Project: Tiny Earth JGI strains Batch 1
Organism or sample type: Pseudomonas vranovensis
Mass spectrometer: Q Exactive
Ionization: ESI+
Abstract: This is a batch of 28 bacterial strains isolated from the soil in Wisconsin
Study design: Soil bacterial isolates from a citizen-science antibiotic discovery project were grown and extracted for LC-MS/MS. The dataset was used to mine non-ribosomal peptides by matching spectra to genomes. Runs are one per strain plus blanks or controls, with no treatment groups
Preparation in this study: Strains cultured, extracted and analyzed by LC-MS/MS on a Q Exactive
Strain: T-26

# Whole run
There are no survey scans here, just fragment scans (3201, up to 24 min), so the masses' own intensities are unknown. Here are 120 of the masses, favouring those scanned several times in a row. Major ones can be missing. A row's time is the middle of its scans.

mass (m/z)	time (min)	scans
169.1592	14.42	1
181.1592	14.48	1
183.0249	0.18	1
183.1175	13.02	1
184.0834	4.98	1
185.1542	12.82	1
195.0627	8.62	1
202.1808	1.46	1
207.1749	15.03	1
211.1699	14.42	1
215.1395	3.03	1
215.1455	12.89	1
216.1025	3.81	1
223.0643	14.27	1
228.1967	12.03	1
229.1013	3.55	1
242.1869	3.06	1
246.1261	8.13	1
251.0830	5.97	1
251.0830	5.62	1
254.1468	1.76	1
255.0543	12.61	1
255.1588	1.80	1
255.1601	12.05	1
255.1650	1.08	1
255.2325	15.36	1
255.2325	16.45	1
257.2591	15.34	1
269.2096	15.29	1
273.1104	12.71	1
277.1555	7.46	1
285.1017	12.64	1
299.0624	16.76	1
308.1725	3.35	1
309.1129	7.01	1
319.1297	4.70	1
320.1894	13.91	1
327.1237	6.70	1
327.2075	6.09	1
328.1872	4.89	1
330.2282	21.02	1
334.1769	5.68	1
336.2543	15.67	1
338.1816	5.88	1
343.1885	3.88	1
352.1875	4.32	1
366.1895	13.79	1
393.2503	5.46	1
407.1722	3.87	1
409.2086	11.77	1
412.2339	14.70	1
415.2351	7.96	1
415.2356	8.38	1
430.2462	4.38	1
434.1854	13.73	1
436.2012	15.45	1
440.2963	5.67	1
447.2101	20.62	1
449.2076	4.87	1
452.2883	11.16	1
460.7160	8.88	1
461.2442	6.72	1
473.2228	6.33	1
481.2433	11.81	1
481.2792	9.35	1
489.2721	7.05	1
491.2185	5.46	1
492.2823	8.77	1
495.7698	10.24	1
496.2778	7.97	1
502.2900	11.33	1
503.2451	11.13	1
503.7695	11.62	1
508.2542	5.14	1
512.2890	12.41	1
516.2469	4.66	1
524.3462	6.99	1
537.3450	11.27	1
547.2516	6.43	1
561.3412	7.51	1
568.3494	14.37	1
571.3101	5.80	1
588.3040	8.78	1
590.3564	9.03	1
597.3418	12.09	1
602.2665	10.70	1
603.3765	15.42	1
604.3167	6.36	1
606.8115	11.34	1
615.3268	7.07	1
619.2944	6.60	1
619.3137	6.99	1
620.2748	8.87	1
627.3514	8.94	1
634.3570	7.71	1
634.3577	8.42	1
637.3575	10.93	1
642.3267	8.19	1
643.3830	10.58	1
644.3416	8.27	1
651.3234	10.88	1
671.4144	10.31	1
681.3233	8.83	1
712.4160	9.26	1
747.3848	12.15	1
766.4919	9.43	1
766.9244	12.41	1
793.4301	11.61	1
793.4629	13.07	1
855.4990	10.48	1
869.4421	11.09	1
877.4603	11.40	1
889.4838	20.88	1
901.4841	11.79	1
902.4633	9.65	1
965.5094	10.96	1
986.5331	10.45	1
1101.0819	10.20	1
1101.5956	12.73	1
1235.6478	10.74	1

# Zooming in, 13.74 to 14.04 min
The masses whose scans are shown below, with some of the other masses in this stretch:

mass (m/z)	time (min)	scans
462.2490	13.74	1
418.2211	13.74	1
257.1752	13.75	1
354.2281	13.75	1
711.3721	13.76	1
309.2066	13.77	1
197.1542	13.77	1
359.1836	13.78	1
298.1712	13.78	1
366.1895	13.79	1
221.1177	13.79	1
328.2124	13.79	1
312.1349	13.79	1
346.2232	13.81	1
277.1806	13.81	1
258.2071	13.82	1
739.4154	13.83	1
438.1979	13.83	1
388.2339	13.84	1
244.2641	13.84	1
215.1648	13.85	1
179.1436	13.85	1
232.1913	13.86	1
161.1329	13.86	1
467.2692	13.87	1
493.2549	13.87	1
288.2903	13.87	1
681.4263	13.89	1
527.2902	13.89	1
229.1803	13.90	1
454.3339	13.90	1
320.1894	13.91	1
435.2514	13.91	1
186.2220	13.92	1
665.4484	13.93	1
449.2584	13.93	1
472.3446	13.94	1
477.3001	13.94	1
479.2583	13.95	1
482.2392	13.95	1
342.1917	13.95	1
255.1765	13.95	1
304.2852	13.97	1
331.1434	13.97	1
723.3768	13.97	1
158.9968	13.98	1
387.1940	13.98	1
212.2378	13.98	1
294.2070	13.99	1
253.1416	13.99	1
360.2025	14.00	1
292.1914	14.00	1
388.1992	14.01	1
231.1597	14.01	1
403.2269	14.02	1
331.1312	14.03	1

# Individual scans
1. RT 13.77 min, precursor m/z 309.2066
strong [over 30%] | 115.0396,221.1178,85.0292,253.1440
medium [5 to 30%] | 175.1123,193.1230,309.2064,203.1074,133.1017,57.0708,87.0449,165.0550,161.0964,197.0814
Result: Ion C18H29O4+, likely [M+H]+ of C18H28O4; structure open.
Peaks:
309.2064 precursor
253.1440 C14H21O4+ loss of C4H8
221.1178 C13H17O3+ loss of C5H12O
197.0814 C10H13O4+
193.1230 C12H17O2+
175.1123 C12H15O+
165.0550 C9H9O3+
161.0964 C11H13O+
133.1017 C10H13+
115.0396 C5H7O3+
87.0449 C4H7O2+
85.0292 C4H5O2+
57.0708 C4H9+

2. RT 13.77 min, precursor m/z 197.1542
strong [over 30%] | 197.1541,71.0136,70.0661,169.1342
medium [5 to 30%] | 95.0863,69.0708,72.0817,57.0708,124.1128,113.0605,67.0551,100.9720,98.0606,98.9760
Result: By mass alone: 169.1342 C9H17N2O+, 124.1128 C8H14N+, 113.0605 C6H9O2+, 95.0863 C7H11+.

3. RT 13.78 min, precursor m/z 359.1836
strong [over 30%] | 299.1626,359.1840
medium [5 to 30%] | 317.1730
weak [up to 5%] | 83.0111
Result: Ion C19H28NaO5+, likely [M+Na]+ of C19H28O5; structure open.
Peaks:
359.1840 precursor
317.1730 C17H26NaO4+ loss of C2H2O
299.1626 C17H24NaO3+ loss of C2H4O2
83.0111 C2H4NaO2+

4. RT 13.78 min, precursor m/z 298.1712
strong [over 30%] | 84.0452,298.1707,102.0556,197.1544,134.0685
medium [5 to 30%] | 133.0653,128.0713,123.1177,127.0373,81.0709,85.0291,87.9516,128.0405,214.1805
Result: By mass alone: 85.0291 C4H5O2+.

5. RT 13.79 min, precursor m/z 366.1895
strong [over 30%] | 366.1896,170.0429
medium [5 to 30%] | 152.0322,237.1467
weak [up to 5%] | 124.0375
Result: Ion C17H29NNaO6+, likely [M+Na]+ of C17H29NO6; structure open.
Possible structures for C17H29NO6 [M+Na]+ (probability):
CC(=O)CCCCCCCCCC(=O)NC(CCC(=O)O)C(=O)O (in silico), p=0.09
CCCCCCCCCC(=O)CC(=O)NC(CCC(=O)O)C(=O)O (in silico), p=0.06
something else, p=0.85
Peaks:
366.1896 precursor
237.1467 C12H22NaO3+
170.0429 C5H9NNaO4+
152.0322 C5H7NNaO3+
124.0375 C4H7NNaO2+

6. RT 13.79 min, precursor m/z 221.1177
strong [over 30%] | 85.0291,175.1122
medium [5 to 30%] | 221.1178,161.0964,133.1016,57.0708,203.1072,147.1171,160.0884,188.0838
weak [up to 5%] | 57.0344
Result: The ion is C13H17O3+.
Peaks:
221.1178 precursor
203.1072 C13H15O2+ loss of H2O
175.1122 C12H15O+ loss of CH2O2
161.0964 C11H13O+ loss of C2H4O2
147.1171 C11H15+ loss of C2H2O3
133.1016 C10H13+ loss of C3H4O3
85.0291 C4H5O2+
57.0708 C4H9+
57.0344 C3H5O+

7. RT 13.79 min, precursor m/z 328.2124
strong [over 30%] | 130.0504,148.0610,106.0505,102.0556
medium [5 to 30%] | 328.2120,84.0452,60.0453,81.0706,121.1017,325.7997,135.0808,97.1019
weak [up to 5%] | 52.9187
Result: The ion is C17H30NO5+.
Peaks:
328.2120 precursor
148.0610 C5H10NO4+
135.0808 C9H11O+
130.0504 C5H8NO3+
121.1017 C9H13+
106.0505 C3H8NO3+
102.0556 C4H8NO2+
97.1019 C7H13+
84.0452 C4H6NO+
81.0706 C6H9+
60.0453 C2H6NO+

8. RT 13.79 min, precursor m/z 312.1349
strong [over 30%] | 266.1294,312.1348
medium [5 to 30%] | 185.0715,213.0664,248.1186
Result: Ion C17H18N3O3+, likely [M+H]+ of C17H17N3O3; structure open.
Possible structures for C17H17N3O3 [M+H]+ (probability):
CC(C)C(NC(=O)c1cc2c(cn1)[nH]c1ccccc12)C(=O)O, p=0.31
CC(C)C(NC(=O)c1nccc2c1[nH]c1ccccc12)C(=O)O (in silico), p=0.09
something else, p=0.60
Peaks:
312.1348 precursor
266.1294 C16H16N3O+ loss of CH2O2
248.1186 C16H14N3+ loss of CH2O2 + H2O
213.0664 C12H9N2O2+ loss of C5H9NO
185.0715 C11H9N2O+

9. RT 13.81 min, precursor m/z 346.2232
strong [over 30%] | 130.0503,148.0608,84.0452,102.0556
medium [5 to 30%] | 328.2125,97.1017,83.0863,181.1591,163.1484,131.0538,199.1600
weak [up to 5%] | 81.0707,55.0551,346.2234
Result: Ion C17H32NO6+, likely [M+H]+ of C17H31NO6; structure open.
Peaks:
346.2234 precursor
328.2125 C17H30NO5+ loss of H2O
181.1591 C12H21O+
163.1484 C12H19+
148.0608 C5H10NO4+
130.0503 C5H8NO3+
102.0556 C4H8NO2+
97.1017 C7H13+
84.0452 C4H6NO+
83.0863 C6H11+
81.0707 C6H9+
55.0551 C4H7+

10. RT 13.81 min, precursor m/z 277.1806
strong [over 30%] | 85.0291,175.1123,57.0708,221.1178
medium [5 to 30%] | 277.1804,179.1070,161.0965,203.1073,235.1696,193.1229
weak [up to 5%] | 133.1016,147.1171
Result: The ion is C17H25O3+.
Peaks:
277.1804 precursor
235.1696 C15H23O2+ loss of C2H2O
221.1178 C13H17O3+ loss of C4H8
203.1073 C13H15O2+ loss of C4H10O
193.1229 C12H17O2+ loss of C5H8O
179.1070 C11H15O2+ loss of C6H10O
175.1123 C12H15O+
161.0965 C11H13O+
147.1171 C11H15+
133.1016 C10H13+
85.0291 C4H5O2+
57.0708 C4H9+

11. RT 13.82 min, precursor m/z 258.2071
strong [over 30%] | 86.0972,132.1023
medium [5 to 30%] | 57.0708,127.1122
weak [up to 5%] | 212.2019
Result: [M+H]+, C14H27NO3, CCCCCCCC(=O)NC(CC(C)C)C(=O)O, Leu-C8:0 [level 2] Regioisomers cannot be ruled out by MS2.
Peaks:
212.2019 C13H26NO+ loss of CH2O2
132.1023 C6H14NO2+
127.1122 C8H15O+
86.0972 C5H12N+
57.0708 C4H9+

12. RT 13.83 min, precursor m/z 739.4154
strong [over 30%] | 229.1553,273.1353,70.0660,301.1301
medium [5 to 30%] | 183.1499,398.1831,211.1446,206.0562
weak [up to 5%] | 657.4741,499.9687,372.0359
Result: Ion C37H55N8O8+, likely [M+H]+ of C37H54N8O8; structure open.
Peaks:
273.1353 C14H17N4O2+
229.1553 C11H21N2O3+
211.1446 C11H19N2O2+
206.0562 C9H8N3O3+
183.1499 C10H19N2O+
70.0660 C4H8N+

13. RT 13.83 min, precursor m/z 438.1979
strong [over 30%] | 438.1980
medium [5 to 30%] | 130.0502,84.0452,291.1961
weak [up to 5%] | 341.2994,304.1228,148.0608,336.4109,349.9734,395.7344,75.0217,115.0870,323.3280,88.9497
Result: By mass alone: 148.0608 C5H10NO4+, 130.0502 C5H8NO3+, 115.0870 C5H11N2O+.

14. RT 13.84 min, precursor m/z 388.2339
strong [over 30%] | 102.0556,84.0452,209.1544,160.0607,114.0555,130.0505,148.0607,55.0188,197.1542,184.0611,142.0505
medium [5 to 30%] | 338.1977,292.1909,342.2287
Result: Ion C19H34NO7+, likely [M+H]+ of C19H33NO7; structure open. Likely class: Carboxylic acids and derivatives.
Peaks:
342.2287 C18H32NO5+ loss of CH2O2
338.1977 C18H28NO5+
292.1909 C17H26NO3+
209.1544 C13H21O2+
197.1542 C12H21O2+
184.0611 C8H10NO4+
160.0607 C6H10NO4+
148.0607 C5H10NO4+
142.0505 C6H8NO3+
130.0505 C5H8NO3+
114.0555 C5H8NO2+
102.0556 C4H8NO2+
84.0452 C4H6NO+
55.0188 C3H3O+

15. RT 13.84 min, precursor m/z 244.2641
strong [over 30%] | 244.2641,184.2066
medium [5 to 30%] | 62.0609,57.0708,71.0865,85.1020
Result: [M+H]+ of C15H33NO; a weak lead is 2-(tridecan-2-ylamino)ethanol, CCCCCCCCCCCC(C)NCCO or something close to it.
Peaks:
244.2641 precursor
184.2066 C12H26N+ loss of C3H8O
85.1020 C6H13+
71.0865 C5H11+
62.0609 C2H8NO+
57.0708 C4H9+

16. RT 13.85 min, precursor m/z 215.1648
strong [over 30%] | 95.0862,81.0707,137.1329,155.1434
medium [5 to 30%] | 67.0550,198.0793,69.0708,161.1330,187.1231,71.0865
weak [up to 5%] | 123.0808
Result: Ion C12H23O3+, likely [M+H]+ of C12H22O3; structure open.
Peaks:
161.1330 C12H17+ loss of 3 H2O
155.1434 C10H19O+ loss of C2H4O2
137.1329 C10H17+ loss of C2H6O3
95.0862 C7H11+
81.0707 C6H9+
71.0865 C5H11+
69.0708 C5H9+
67.0550 C5H7+

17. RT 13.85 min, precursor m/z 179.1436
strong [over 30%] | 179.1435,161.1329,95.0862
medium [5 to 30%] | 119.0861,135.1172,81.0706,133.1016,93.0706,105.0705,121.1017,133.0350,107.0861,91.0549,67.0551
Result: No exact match. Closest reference: 10-Hydroxydecanoic acid, O=C(O)CCCCCCCCCO ([M+H-2H2O]+ 153.1274), shifted by +26.0157 (+C2H2). (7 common, 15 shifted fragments) That gives C12H19O+. Most simply C2H2 more (two carbons and a double bond), position undetermined. The link is tentative.
Peaks:
179.1435 precursor
161.1329 C12H17+ loss of H2O
135.1172 C10H15+ loss of C2H4O
133.1016 C10H13+ loss of C2H6O
121.1017 C9H13+ loss of C3H6O
119.0861 C9H11+ loss of C3H8O
107.0861 C8H11+ loss of C4H8O
105.0705 C8H9+ loss of C4H10O
95.0862 C7H11+ loss of C5H8O
93.0706 C7H9+ loss of C5H10O
91.0549 C7H7+ loss of C5H12O
81.0706 C6H9+ loss of C6H10O
67.0551 C5H7+

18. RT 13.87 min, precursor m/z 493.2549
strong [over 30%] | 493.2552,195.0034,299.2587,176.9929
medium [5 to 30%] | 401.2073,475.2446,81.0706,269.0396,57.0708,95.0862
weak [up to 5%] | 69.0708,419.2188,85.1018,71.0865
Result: Lipid LPG 15:0 (C21H43O9P, [M+Na]+); chains and positions are not fixed.
Peaks:
493.2552 precursor
475.2446 C21H41NaO8P+ loss of H2O
419.2188 C18H37NaO7P+ loss of C3H6O2
401.2073 C18H35NaO6P+ loss of C3H8O3
299.2587 C18H35O3+
195.0034 C3H9NaO6P+
176.9929 C3H7NaO5P+
95.0862 C7H11+
85.1018 C6H13+
81.0706 C6H9+
71.0865 C5H11+
69.0708 C5H9+
57.0708 C4H9+

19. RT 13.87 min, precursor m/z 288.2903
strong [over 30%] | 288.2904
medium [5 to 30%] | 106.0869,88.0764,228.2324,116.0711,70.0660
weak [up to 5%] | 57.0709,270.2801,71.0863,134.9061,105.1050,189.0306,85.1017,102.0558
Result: The ion is C17H38NO2+.
Peaks:
288.2904 precursor
270.2801 C17H36NO+ loss of H2O
228.2324 C14H30NO+ loss of C3H8O
85.1017 C6H13+
71.0863 C5H11+
57.0709 C4H9+

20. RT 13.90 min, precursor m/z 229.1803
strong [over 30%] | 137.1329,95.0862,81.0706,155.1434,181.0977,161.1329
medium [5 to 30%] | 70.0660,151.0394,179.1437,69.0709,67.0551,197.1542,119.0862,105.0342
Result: Precursor loses CH4O to 197.1542. By mass alone: 155.1434 C10H19O+, 137.1329 C10H17+, 95.0862 C7H11+, 81.0706 C6H9+.

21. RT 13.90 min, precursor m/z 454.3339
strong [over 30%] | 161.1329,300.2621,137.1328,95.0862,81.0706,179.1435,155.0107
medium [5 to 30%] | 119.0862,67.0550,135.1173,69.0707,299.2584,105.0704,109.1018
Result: By mass alone: 161.1329 C12H17+, 137.1328 C10H17+, 135.1173 C10H15+, 119.0862 C9H11+, 109.1018 C8H13+, 105.0704 C8H9+, 95.0862 C7H11+, 81.0706 C6H9+.

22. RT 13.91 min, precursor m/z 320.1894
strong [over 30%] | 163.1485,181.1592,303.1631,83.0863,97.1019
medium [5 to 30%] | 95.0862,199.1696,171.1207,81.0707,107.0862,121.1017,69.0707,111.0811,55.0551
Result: The ion is C15H30NO4S+. Likely class: Carboxylic acids and derivatives.
Peaks:
303.1631 C15H27O4S+ loss of NH3
199.1696 C12H23O2+
181.1592 C12H21O+
171.1207 C10H19S+
163.1485 C12H19+
121.1017 C9H13+
111.0811 C7H11O+
107.0862 C8H11+
97.1019 C7H13+
95.0862 C7H11+
83.0863 C6H11+
81.0707 C6H9+
69.0707 C5H9+
55.0551 C4H7+

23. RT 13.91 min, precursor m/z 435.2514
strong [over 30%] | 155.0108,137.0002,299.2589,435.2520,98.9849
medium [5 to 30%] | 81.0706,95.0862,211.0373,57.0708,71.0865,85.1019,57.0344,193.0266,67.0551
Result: A weak lead: LPG 15:0, C21H43O9P, [M+H-2H2O]+.
Peaks:
435.2520 precursor
299.2589 C18H35O3+
211.0373 C6H12O6P+
193.0266 C6H10O5P+
155.0108 C3H8O5P+
137.0002 C3H6O4P+
98.9849 H4O4P+
95.0862 C7H11+
85.1019 C6H13+
81.0706 C6H9+
71.0865 C5H11+
67.0551 C5H7+
57.0708 C4H9+
57.0344 C3H5O+

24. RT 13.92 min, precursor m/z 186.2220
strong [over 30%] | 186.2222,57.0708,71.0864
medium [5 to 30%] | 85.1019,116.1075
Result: The ion is C12H28N+.
Peaks:
186.2222 precursor
85.1019 C6H13+
71.0864 C5H11+
57.0708 C4H9+

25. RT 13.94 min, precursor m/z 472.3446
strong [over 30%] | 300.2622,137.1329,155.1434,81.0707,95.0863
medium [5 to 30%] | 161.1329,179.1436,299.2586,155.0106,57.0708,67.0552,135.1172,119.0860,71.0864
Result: By mass alone: 161.1329 C12H17+, 155.1434 C10H19O+, 137.1329 C10H17+, 135.1172 C10H15+, 119.0860 C9H11+, 95.0863 C7H11+.

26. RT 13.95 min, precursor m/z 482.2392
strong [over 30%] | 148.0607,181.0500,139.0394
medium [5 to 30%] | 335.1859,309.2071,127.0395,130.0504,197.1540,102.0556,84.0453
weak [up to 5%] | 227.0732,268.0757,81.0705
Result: Ion C24H36NO9+, likely [M+H]+ of C24H35NO9; structure open.
Peaks:
335.1859 C19H27O5+
309.2071 C18H29O4+
197.1540 C12H21O2+
181.0500 C9H9O4+
148.0607 C5H10NO4+
139.0394 C7H7O3+
130.0504 C5H8NO3+
127.0395 C6H7O3+
102.0556 C4H8NO2+
84.0453 C4H6NO+
81.0705 C6H9+

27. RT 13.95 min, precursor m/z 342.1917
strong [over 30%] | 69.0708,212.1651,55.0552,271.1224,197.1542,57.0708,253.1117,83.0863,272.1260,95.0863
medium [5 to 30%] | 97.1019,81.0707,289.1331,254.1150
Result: By mass alone: 97.1019 C7H13+, 95.0863 C7H11+.

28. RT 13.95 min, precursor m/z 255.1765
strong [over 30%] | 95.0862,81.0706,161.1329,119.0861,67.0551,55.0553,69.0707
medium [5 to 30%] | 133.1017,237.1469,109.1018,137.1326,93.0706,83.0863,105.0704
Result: By mass alone: 161.1329 C12H17+, 137.1326 C10H17+, 133.1017 C10H13+, 119.0861 C9H11+, 109.1018 C8H13+, 105.0704 C8H9+, 95.0862 C7H11+, 93.0706 C7H9+, 81.0706 C6H9+.

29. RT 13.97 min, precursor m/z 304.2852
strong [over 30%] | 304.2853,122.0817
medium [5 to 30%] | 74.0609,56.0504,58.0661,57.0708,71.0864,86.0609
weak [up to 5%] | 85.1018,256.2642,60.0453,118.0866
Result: [M+H]+ of C17H37NO3; a weak lead is N,N-bis(2-hydroxyethyl)tridecan-1-amine oxide, CCCCCCCCCCCCC[N+]([O-])(CCO)CCO or something close to it.
Peaks:
304.2853 precursor
256.2642 C16H34NO+ loss of CH4O2
122.0817 C4H12NO3+
118.0866 C5H12NO2+
86.0609 C4H8NO+
85.1018 C6H13+
74.0609 C3H8NO+
71.0864 C5H11+
60.0453 C2H6NO+
58.0661 C3H8N+
57.0708 C4H9+
56.0504 C3H6N+

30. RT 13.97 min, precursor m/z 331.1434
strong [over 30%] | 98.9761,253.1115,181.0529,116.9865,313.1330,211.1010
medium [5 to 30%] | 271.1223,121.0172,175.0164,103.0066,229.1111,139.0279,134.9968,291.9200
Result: Precursor loses H2O to 313.1330, C2H4O2 to 271.1223.

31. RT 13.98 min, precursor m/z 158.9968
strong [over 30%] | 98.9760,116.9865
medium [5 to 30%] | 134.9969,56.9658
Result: Likely inorganic or metal-containing ion.

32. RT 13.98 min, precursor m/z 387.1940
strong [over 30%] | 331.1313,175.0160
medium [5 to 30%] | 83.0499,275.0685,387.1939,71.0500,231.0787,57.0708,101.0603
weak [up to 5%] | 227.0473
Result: Best ion formula, uncertain: C21H27N2O5+.

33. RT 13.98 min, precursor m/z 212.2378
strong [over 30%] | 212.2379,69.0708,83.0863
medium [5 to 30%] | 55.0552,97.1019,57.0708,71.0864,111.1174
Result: The ion is C14H30N+.
Peaks:
212.2379 precursor
111.1174 C8H15+
97.1019 C7H13+
83.0863 C6H11+
71.0864 C5H11+
69.0708 C5H9+
57.0708 C4H9+
55.0552 C4H7+

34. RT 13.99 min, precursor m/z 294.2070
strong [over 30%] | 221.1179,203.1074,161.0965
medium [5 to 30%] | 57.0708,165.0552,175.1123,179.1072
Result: The ion is C17H28NO3+. Likely class: Benzene and substituted derivatives.
Peaks:
221.1179 C13H17O3+ loss of C4H11N
179.1072 C11H15O2+
175.1123 C12H15O+
165.0552 C9H9O3+
161.0965 C11H13O+
57.0708 C4H9+

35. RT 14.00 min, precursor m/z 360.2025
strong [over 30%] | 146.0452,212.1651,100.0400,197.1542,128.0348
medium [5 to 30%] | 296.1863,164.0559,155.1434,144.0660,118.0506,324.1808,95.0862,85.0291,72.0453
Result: Ion C17H30NO7+, likely [M+H]+ of C17H29NO7; structure open.
Peaks:
324.1808 C17H26NO5+ loss of 2 H2O
296.1863 C16H26NO4+ loss of CH2O2 + H2O
212.1651 C12H22NO2+
197.1542 C12H21O2+
164.0559 C5H10NO5+
155.1434 C10H19O+
146.0452 C5H8NO4+
144.0660 C6H10NO3+
128.0348 C5H6NO3+
118.0506 C4H8NO3+
100.0400 C4H6NO2+
95.0862 C7H11+
85.0291 C4H5O2+
72.0453 C3H6NO+

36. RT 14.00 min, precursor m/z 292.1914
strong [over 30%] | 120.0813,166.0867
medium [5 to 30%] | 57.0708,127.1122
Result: Neutral formula C17H25NO3 ([M+H]+); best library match Phe-C8:0, SMILES c1cccc(CC(NC(=O)CCCCCCC)C(=O)O)c1.
Peaks:
166.0867 C9H12NO2+ (piece *NC(Cc1ccccc1)C(=O)O)
127.1122 C8H15O+ (piece *C(=O)CCCCCCC)
120.0813 C8H10N+ phenylalanine immonium
57.0708 C4H9+ (piece *CCCC)

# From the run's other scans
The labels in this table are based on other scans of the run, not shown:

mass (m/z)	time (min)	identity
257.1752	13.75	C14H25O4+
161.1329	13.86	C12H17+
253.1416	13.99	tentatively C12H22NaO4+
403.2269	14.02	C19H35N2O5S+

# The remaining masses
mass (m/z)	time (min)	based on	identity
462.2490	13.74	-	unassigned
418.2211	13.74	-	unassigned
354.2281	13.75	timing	probably [M+NH4]+ of the molecule that gives 359.1836 (C19H28O5)
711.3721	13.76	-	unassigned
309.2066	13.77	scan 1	probably C18H28O4 [M+H]+
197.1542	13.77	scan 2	unassigned
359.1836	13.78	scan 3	probably C19H28O5 [M+Na]+
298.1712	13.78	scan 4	unassigned
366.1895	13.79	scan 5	probably C17H29NO6 [M+Na]+
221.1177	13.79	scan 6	C13H17O3+
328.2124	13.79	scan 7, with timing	probably [M+H-H2O]+ of the molecule that gives 346.2232 (C17H31NO6)
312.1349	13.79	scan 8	probably C17H17N3O3 [M+H]+
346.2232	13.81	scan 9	probably C17H31NO6 [M+H]+
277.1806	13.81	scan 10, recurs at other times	C17H25O3+ (perhaps background, or a peak's tail)
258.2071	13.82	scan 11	putatively Leu-C8:0 or an isomer, C14H27NO3 [M+H]+
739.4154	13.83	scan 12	probably C37H54N8O8 [M+H]+
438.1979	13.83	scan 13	unassigned
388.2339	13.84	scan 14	probably C19H33NO7 [M+H]+
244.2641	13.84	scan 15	tentatively 2-(tridecan-2-ylamino)ethanol or an isomer, C15H33NO [M+H]+, usually a lab contaminant
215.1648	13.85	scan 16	probably C12H22O3 [M+H]+
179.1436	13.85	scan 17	C12H19O+
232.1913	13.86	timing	probably [M+NH4]+ of the molecule that gives 215.1648 (C12H22O3)
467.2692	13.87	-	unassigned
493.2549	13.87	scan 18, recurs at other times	LPG 15:0, C21H43O9P [M+Na]+ (perhaps background, or a peak's tail)
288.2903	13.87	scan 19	C17H38NO2+
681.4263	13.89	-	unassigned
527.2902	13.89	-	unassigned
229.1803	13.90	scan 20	unassigned
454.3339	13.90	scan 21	unassigned
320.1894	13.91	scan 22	C15H30NO4S+
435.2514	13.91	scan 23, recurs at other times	tentatively LPG 15:0, C21H43O9P [M+H-2H2O]+ (perhaps background, or a peak's tail)
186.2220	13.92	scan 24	C12H28N+
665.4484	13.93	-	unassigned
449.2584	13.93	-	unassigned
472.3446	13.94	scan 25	unassigned
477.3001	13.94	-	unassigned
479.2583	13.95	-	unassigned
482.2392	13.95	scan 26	probably C24H35NO9 [M+H]+
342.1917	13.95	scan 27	unassigned
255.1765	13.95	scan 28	unassigned
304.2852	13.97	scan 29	tentatively N,N-bis(2-hydroxyethyl)tridecan-1-amine oxide or an isomer, C17H37NO3 [M+H]+, usually a lab contaminant
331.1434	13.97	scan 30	unassigned
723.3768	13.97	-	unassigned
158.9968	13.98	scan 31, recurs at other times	probably an inorganic or metal-containing ion (perhaps background, or a peak's tail)
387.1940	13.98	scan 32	tentatively C21H27N2O5+
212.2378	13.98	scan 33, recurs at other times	C14H30N+ (perhaps background, or a peak's tail)
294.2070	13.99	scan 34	C17H28NO3+
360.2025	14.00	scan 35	probably C17H29NO7 [M+H]+
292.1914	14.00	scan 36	putatively Phe-C8:0, C17H25NO3 [M+H]+
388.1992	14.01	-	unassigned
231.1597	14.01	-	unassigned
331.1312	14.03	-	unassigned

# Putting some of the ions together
- At 13.78 min, 2 masses probably come from one molecule, C19H28O5: 359.1836 [M+Na]+ and 354.2281 [M+NH4]+.
- At 13.81 min, 2 masses probably come from one molecule, C17H31NO6: 346.2232 [M+H]+ and 328.2124 [M+H-H2O]+.
- At 13.85 min, 2 masses probably come from one molecule, C12H22O3: 215.1648 [M+H]+ and 232.1913 [M+NH4]+.